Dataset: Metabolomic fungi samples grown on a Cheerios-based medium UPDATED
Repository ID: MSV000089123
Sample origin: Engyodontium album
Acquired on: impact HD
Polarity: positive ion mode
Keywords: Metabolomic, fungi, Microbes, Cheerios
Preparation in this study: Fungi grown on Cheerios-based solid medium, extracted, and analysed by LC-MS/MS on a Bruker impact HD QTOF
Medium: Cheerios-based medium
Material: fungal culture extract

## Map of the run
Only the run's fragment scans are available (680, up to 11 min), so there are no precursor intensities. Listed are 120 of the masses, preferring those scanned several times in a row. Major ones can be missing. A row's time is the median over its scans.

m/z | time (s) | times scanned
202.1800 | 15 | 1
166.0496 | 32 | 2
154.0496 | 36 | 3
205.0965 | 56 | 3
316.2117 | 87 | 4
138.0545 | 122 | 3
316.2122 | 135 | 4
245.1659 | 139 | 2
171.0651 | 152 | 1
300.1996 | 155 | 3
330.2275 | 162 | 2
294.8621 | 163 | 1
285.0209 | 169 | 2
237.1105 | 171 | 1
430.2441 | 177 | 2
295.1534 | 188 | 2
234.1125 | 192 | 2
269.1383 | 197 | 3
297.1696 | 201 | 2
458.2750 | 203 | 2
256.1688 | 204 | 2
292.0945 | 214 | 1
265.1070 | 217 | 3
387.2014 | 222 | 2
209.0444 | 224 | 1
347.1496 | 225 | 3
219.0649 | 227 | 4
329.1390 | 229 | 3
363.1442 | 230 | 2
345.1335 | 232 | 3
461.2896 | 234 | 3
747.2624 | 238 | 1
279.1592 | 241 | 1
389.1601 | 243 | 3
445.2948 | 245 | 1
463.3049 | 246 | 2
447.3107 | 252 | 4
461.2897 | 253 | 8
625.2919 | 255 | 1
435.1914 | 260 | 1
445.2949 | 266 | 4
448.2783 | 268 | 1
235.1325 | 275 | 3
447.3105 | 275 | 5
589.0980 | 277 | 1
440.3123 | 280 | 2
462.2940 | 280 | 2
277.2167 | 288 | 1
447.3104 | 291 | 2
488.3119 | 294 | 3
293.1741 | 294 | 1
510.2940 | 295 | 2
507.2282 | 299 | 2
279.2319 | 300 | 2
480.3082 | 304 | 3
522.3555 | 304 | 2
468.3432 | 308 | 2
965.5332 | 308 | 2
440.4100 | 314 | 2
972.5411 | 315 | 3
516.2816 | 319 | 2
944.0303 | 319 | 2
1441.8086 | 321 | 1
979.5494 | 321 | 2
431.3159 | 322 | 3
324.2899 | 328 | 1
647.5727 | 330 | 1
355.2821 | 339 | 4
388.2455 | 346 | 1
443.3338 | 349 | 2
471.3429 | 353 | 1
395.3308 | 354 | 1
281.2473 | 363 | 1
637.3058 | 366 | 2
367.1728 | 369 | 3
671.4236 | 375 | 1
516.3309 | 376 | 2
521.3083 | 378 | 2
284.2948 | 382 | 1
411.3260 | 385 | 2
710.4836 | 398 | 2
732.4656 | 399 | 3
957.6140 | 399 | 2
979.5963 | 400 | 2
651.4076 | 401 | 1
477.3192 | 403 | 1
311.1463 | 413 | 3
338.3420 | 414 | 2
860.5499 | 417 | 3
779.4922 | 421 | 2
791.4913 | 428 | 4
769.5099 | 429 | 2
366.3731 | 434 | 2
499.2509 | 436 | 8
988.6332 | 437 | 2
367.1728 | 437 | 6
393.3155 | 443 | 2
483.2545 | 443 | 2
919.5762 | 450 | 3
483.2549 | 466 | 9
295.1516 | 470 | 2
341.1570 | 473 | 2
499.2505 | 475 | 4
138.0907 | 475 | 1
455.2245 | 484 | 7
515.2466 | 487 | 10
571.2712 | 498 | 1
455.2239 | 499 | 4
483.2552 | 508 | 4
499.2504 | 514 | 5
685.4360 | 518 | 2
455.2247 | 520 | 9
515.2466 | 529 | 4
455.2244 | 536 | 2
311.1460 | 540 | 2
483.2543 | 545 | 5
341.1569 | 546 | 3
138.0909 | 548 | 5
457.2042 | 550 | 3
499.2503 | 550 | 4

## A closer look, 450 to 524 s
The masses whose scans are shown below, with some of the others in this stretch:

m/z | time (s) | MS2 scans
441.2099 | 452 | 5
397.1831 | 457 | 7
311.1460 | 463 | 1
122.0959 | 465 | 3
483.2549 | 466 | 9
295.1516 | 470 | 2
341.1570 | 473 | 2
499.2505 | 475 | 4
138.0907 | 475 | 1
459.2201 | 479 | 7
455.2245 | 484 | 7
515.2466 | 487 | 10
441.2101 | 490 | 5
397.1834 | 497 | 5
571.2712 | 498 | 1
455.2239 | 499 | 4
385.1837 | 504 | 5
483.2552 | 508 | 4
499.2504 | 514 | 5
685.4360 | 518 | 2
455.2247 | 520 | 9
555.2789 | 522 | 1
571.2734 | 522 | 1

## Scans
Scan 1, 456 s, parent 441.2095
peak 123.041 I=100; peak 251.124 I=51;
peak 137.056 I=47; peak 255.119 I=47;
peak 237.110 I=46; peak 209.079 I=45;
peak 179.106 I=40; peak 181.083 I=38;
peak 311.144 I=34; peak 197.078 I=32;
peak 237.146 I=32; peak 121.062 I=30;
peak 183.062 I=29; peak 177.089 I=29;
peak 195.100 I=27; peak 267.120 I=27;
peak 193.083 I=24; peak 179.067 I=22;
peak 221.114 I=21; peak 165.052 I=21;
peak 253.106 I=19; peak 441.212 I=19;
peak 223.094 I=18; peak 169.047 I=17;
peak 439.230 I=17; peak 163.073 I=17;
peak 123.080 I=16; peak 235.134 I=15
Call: Ion C20H34NaO9+, likely [M+Na]+ of C20H34O9; structure open. A better scan would help confirm this.
Peak formulas, by exact mass:
441.212 precursor
311.144 C14H24NaO6+
267.120 C12H20NaO5+
255.119 C11H20NaO5+
253.106 C13H17O5+
251.124 C12H20NaO4+
237.146 C12H22NaO3+
237.110 C13H17O4+
223.094 C10H16NaO4+
221.114 C11H18NaO3+
209.079 C11H13O4+
197.078 C8H14NaO4+
193.083 C9H14NaO3+
183.062 C7H12NaO4+
181.083 C8H14NaO3+
179.106 C11H15O2+
179.067 C8H12NaO3+
177.089 C9H14NaO2+
169.047 C6H10NaO4+
165.052 C7H10NaO3+
163.073 C8H12NaO2+
137.056 C6H10NaO2+
121.062 C6H10NaO+

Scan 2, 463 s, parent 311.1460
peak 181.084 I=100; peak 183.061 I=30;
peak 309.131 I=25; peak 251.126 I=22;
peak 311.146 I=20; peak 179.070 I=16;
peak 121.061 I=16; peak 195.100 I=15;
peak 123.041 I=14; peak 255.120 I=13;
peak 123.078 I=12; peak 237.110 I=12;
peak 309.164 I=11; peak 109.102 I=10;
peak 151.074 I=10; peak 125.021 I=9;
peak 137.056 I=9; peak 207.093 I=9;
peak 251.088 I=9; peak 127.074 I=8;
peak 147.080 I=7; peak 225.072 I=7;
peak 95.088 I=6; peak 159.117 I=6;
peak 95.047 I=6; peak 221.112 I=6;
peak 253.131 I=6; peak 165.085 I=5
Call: Best ion formula, uncertain: C14H24NaO6+. The call may need more than this one scan.

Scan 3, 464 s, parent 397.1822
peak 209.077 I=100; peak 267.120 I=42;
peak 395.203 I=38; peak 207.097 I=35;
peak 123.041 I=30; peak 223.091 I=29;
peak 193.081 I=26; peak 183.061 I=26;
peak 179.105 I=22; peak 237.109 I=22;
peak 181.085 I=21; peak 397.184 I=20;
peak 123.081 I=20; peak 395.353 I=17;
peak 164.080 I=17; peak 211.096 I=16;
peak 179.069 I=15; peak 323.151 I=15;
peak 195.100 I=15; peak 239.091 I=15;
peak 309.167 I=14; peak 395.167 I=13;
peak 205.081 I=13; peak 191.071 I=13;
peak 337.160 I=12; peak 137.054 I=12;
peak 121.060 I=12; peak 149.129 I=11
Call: Ion C18H30NaO8+, likely [M+Na]+ of C18H30O8; structure open. A better scan would help confirm this.
Peak formulas, by exact mass:
397.184 precursor
337.160 C16H26NaO6+ (C2H4O2 lost)
267.120 C12H20NaO5+
239.091 C12H15O5+
237.109 C11H18NaO4+
211.096 C11H15O4+
209.077 C9H14NaO4+
181.085 C10H13O3+
179.105 C11H15O2+
179.069 C10H11O3+

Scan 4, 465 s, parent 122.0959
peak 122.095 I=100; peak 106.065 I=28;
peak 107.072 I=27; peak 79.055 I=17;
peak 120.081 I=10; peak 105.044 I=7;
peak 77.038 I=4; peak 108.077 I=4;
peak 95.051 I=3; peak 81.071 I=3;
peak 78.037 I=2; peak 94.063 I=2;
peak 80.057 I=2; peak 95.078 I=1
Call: Ion C8H12N+, likely [M+H]+ of C8H11N; structure open.
Possible structures for C8H11N [M+H]+ (probability):
2,4,6-Trimethylpyridine, Cc1cc(C)nc(C)c1: 21%
3,5-Xylidine, Cc1cc(C)cc(N)c1: 4%
2,3-Xylidine, Cc1cccc(N)c1C: 3%
2,4-Dimethylaniline, Cc1ccc(N)c(C)c1: 3%
not listed: 69%
Peak formulas, by exact mass:
122.095 precursor
107.072 C7H9N+•
106.065 C7H8N+ (CH4 lost)
79.055 C6H7+ (C2H5N lost)
77.038 C6H5+ (C2H7N lost)

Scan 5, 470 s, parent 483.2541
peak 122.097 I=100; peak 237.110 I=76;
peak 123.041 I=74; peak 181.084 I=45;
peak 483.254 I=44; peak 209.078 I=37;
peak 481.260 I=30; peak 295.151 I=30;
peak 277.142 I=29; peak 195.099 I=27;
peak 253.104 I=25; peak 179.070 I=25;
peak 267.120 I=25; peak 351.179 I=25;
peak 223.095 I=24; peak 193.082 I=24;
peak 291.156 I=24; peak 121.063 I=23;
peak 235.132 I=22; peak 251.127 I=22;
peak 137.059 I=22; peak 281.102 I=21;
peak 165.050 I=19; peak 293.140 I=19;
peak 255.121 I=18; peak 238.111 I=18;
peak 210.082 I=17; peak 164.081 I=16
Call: Best ion formula, uncertain: C23H40NaO9+. A better scan would help confirm this.
Peak formulas, by exact mass:
483.254 precursor
295.151 C14H24NaO5+
291.156 C15H24NaO4+
267.120 C12H20NaO5+
255.121 C13H19O5+
253.104 C11H18NaO5+
251.127 C14H19O4+
237.110 C13H17O4+
235.132 C14H19O3+
223.095 C12H15O4+
209.078 C9H14NaO4+
195.099 C9H16NaO3+
193.082 C9H14NaO3+
181.084 C8H14NaO3+
179.070 C10H11O3+
137.059 C8H9O2+

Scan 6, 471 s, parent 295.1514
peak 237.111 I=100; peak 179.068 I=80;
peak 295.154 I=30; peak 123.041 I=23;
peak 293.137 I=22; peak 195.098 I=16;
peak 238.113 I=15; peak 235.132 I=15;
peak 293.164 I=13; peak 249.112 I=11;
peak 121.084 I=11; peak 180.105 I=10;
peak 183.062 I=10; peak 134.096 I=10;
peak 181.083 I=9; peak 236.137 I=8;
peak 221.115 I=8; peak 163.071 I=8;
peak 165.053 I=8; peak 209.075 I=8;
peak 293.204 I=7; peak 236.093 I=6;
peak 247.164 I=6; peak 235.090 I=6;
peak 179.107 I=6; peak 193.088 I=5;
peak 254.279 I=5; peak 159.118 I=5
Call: Best ion formula, uncertain: C14H24NaO5+.

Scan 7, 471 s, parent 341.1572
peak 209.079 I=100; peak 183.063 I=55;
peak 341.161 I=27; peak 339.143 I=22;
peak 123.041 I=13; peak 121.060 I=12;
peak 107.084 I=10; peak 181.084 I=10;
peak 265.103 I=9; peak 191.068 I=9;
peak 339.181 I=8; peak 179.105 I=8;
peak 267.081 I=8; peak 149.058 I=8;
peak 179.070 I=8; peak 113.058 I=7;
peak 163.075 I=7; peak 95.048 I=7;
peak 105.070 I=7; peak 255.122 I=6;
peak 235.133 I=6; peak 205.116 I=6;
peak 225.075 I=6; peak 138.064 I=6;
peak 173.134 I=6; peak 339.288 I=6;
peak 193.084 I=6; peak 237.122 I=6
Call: Best ion formula, uncertain: C15H26NaO7+. The call may need more than this one scan.
Peak formulas, by exact mass:
265.103 C12H18NaO5+ (C3H8O2 lost)
255.122 C13H19O5+
235.133 C14H19O3+
209.079 C9H14NaO4+
191.068 C9H12NaO3+
183.063 C7H12NaO4+
179.105 C11H15O2+
179.070 C10H11O3+
163.075 C10H11O2+
113.058 C6H9O2+
107.084 C8H11+
105.070 C8H9+
95.048 C6H7O+

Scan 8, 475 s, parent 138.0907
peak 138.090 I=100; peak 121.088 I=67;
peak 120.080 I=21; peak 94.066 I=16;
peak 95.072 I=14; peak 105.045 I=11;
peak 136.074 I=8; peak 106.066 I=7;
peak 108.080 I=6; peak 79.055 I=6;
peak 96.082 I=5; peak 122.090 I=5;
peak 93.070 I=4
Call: Best ion formula, uncertain: C8H12NO+. The call may need more than this one scan.
Peak formulas, by exact mass:
138.090 precursor
121.088 C8H11N+•
120.080 C8H10N+ (H2O lost)
108.080 C7H10N+ (CH2O lost)
93.070 C7H9+ (CH3NO lost)
79.055 C6H7+ (C2H5NO lost)

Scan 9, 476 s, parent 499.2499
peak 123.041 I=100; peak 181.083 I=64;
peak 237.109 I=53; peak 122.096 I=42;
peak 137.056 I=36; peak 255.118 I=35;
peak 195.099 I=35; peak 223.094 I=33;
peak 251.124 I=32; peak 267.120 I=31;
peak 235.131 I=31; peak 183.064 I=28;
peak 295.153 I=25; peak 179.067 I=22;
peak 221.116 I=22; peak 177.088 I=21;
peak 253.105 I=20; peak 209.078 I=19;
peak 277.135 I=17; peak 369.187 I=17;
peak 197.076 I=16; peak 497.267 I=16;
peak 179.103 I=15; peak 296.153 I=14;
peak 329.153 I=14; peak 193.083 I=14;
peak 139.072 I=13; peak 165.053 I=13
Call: By mass alone: 122.096 C8H12N+. No formula scored well. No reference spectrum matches.

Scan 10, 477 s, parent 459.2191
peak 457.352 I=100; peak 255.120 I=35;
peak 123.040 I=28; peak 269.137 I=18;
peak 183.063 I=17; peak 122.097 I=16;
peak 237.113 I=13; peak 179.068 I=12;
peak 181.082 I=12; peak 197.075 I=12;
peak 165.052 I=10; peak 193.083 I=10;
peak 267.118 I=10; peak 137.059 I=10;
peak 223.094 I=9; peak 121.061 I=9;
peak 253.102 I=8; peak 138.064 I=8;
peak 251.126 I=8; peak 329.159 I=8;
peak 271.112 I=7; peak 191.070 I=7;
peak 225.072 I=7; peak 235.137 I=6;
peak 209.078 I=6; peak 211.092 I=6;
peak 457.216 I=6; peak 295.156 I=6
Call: Reads as magnesium adduct ion (MgC16H38N3O8Cl+).

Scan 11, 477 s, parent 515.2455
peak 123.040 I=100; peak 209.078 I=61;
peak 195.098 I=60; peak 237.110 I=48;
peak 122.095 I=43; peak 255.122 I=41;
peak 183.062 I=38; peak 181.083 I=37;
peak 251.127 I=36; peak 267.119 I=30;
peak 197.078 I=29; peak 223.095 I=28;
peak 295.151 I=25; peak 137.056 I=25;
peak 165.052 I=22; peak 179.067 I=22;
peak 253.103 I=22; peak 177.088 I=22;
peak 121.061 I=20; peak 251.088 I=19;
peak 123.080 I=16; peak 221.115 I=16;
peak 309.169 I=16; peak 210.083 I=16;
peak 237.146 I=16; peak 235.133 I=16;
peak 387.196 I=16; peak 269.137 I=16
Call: Best ion formula, uncertain: C23H40NaO11+. A better scan would help confirm this.
Peak formulas, by exact mass:
309.169 C17H25O5+
295.151 C14H24NaO5+
269.137 C14H21O5+
267.119 C12H20NaO5+
255.122 C13H19O5+
253.103 C11H18NaO5+
251.127 C14H19O4+
251.088 C11H16NaO5+
237.146 C12H22NaO3+
237.110 C13H17O4+
235.133 C14H19O3+
223.095 C12H15O4+
221.115 C11H18NaO3+
209.078 C9H14NaO4+
197.078 C8H14NaO4+
195.098 C9H16NaO3+
183.062 C7H12NaO4+
181.083 C8H14NaO3+
179.067 C8H12NaO3+
177.088 C9H14NaO2+
165.052 C7H10NaO3+
137.056 C6H10NaO2+
121.061 C6H10NaO+

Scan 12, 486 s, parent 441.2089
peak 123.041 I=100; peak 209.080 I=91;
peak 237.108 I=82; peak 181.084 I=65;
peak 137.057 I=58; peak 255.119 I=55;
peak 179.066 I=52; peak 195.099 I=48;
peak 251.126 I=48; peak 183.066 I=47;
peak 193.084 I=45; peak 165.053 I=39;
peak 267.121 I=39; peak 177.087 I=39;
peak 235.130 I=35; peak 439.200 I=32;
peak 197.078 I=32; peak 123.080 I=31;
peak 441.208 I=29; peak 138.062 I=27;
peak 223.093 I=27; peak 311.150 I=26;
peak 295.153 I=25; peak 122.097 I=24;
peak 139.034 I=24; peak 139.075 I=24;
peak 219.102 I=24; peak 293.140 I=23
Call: Ion C20H34NaO9+, likely [M+Na]+ of C20H34O9; structure open. A better scan would help confirm this.
Peak formulas, by exact mass:
441.208 precursor
295.153 C16H23O5+
267.121 C14H19O5+
255.119 C11H20NaO5+
237.108 C11H18NaO4+
235.130 C12H20NaO3+
223.093 C10H16NaO4+
209.080 C11H13O4+
197.078 C8H14NaO4+
195.099 C9H16NaO3+
193.084 C11H13O3+
181.084 C8H14NaO3+
165.053 C9H9O3+
139.075 C8H11O2+
137.057 C6H10NaO2+

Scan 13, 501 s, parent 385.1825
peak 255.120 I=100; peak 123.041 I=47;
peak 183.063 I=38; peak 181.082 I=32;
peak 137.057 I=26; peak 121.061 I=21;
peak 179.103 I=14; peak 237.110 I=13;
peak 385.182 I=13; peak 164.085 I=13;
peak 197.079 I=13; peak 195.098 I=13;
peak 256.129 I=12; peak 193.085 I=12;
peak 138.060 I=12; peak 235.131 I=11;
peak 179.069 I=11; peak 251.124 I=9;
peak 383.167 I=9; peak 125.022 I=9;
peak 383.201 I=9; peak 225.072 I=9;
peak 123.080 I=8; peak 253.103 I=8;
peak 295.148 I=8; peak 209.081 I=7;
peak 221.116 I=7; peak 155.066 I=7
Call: Best ion formula, uncertain: C17H30NaO8+.
Peak formulas, by exact mass:
385.182 precursor
256.129 C13H20O5+•
255.120 C11H20NaO5+
253.103 C11H18NaO5+
251.124 C12H20NaO4+
237.110 C11H18NaO4+
235.131 C12H20NaO3+
225.072 C9H14NaO5+
209.081 C11H13O4+
197.079 C8H14NaO4+
195.098 C9H16NaO3+
193.085 C11H13O3+
183.063 C7H12NaO4+
179.103 C9H16NaO2+
179.069 C10H11O3+
137.057 C6H10NaO2+
125.022 C6H5O3+

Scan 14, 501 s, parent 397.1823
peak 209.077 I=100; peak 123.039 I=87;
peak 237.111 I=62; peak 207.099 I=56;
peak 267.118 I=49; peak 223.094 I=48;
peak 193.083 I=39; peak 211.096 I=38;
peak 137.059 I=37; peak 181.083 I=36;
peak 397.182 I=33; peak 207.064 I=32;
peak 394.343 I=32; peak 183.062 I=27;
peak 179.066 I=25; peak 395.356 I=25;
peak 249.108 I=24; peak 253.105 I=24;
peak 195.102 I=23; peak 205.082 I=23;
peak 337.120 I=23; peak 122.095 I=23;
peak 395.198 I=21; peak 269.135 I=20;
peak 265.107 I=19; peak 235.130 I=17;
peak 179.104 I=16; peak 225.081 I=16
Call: Ion C18H30NaO8+, likely [M+Na]+ of C18H30O8; structure open. A better scan would help confirm this.
Peak formulas, by exact mass:
397.182 precursor
269.135 C12H22NaO5+
253.105 C11H18NaO5+
249.108 C12H18NaO4+
237.111 C13H17O4+
235.130 C12H20NaO3+
223.094 C10H16NaO4+
211.096 C11H15O4+
209.077 C9H14NaO4+
207.099 C10H16NaO3+
207.064 C11H11O4+
205.082 C10H14NaO3+
195.102 C11H15O3+
193.083 C9H14NaO3+
183.062 C7H12NaO4+
181.083 C8H14NaO3+
179.104 C9H16NaO2+
179.066 C8H12NaO3+
137.059 C8H9O2+

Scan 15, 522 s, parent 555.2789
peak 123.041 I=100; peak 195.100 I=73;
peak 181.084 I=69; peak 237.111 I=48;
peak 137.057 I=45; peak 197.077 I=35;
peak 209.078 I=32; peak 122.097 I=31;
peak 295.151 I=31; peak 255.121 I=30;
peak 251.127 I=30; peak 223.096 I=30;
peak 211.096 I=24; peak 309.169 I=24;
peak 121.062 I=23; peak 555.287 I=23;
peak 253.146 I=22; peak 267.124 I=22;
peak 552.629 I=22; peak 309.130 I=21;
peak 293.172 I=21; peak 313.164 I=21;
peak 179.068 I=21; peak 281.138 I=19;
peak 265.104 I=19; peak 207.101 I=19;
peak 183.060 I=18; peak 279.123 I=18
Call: By mass alone: 122.097 C8H12N+. No formula scored well. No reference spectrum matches.

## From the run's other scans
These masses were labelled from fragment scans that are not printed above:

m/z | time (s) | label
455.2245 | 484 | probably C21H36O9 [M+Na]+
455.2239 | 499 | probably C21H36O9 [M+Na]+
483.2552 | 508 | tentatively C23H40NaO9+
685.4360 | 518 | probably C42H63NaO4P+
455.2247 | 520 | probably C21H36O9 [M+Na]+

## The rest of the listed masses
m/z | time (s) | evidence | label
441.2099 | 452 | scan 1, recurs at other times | probably C20H34O9 [M+Na]+ (perhaps background, or a peak's tail)
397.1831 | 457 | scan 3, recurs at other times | probably C18H30O8 [M+Na]+ (perhaps background, or a peak's tail)
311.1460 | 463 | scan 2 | tentatively C14H24NaO6+
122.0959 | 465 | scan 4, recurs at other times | probably C8H11N [M+H]+ (perhaps background, or a peak's tail)
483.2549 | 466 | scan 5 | tentatively C23H40NaO9+
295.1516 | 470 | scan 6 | tentatively C14H24NaO5+
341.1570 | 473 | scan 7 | tentatively C15H26NaO7+
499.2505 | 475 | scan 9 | no label
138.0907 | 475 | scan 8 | tentatively C8H12NO+
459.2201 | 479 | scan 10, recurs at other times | probably a magnesium adduct ion (perhaps background, or a peak's tail)
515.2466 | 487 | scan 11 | tentatively C23H40NaO11+
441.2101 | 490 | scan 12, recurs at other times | probably C20H34O9 [M+Na]+ (perhaps background, or a peak's tail)
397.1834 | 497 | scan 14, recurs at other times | probably C18H30O8 [M+Na]+ (perhaps background, or a peak's tail)
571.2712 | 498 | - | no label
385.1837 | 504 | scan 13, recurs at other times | tentatively C17H30NaO8+ (perhaps background, or a peak's tail)
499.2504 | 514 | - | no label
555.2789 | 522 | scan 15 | no label
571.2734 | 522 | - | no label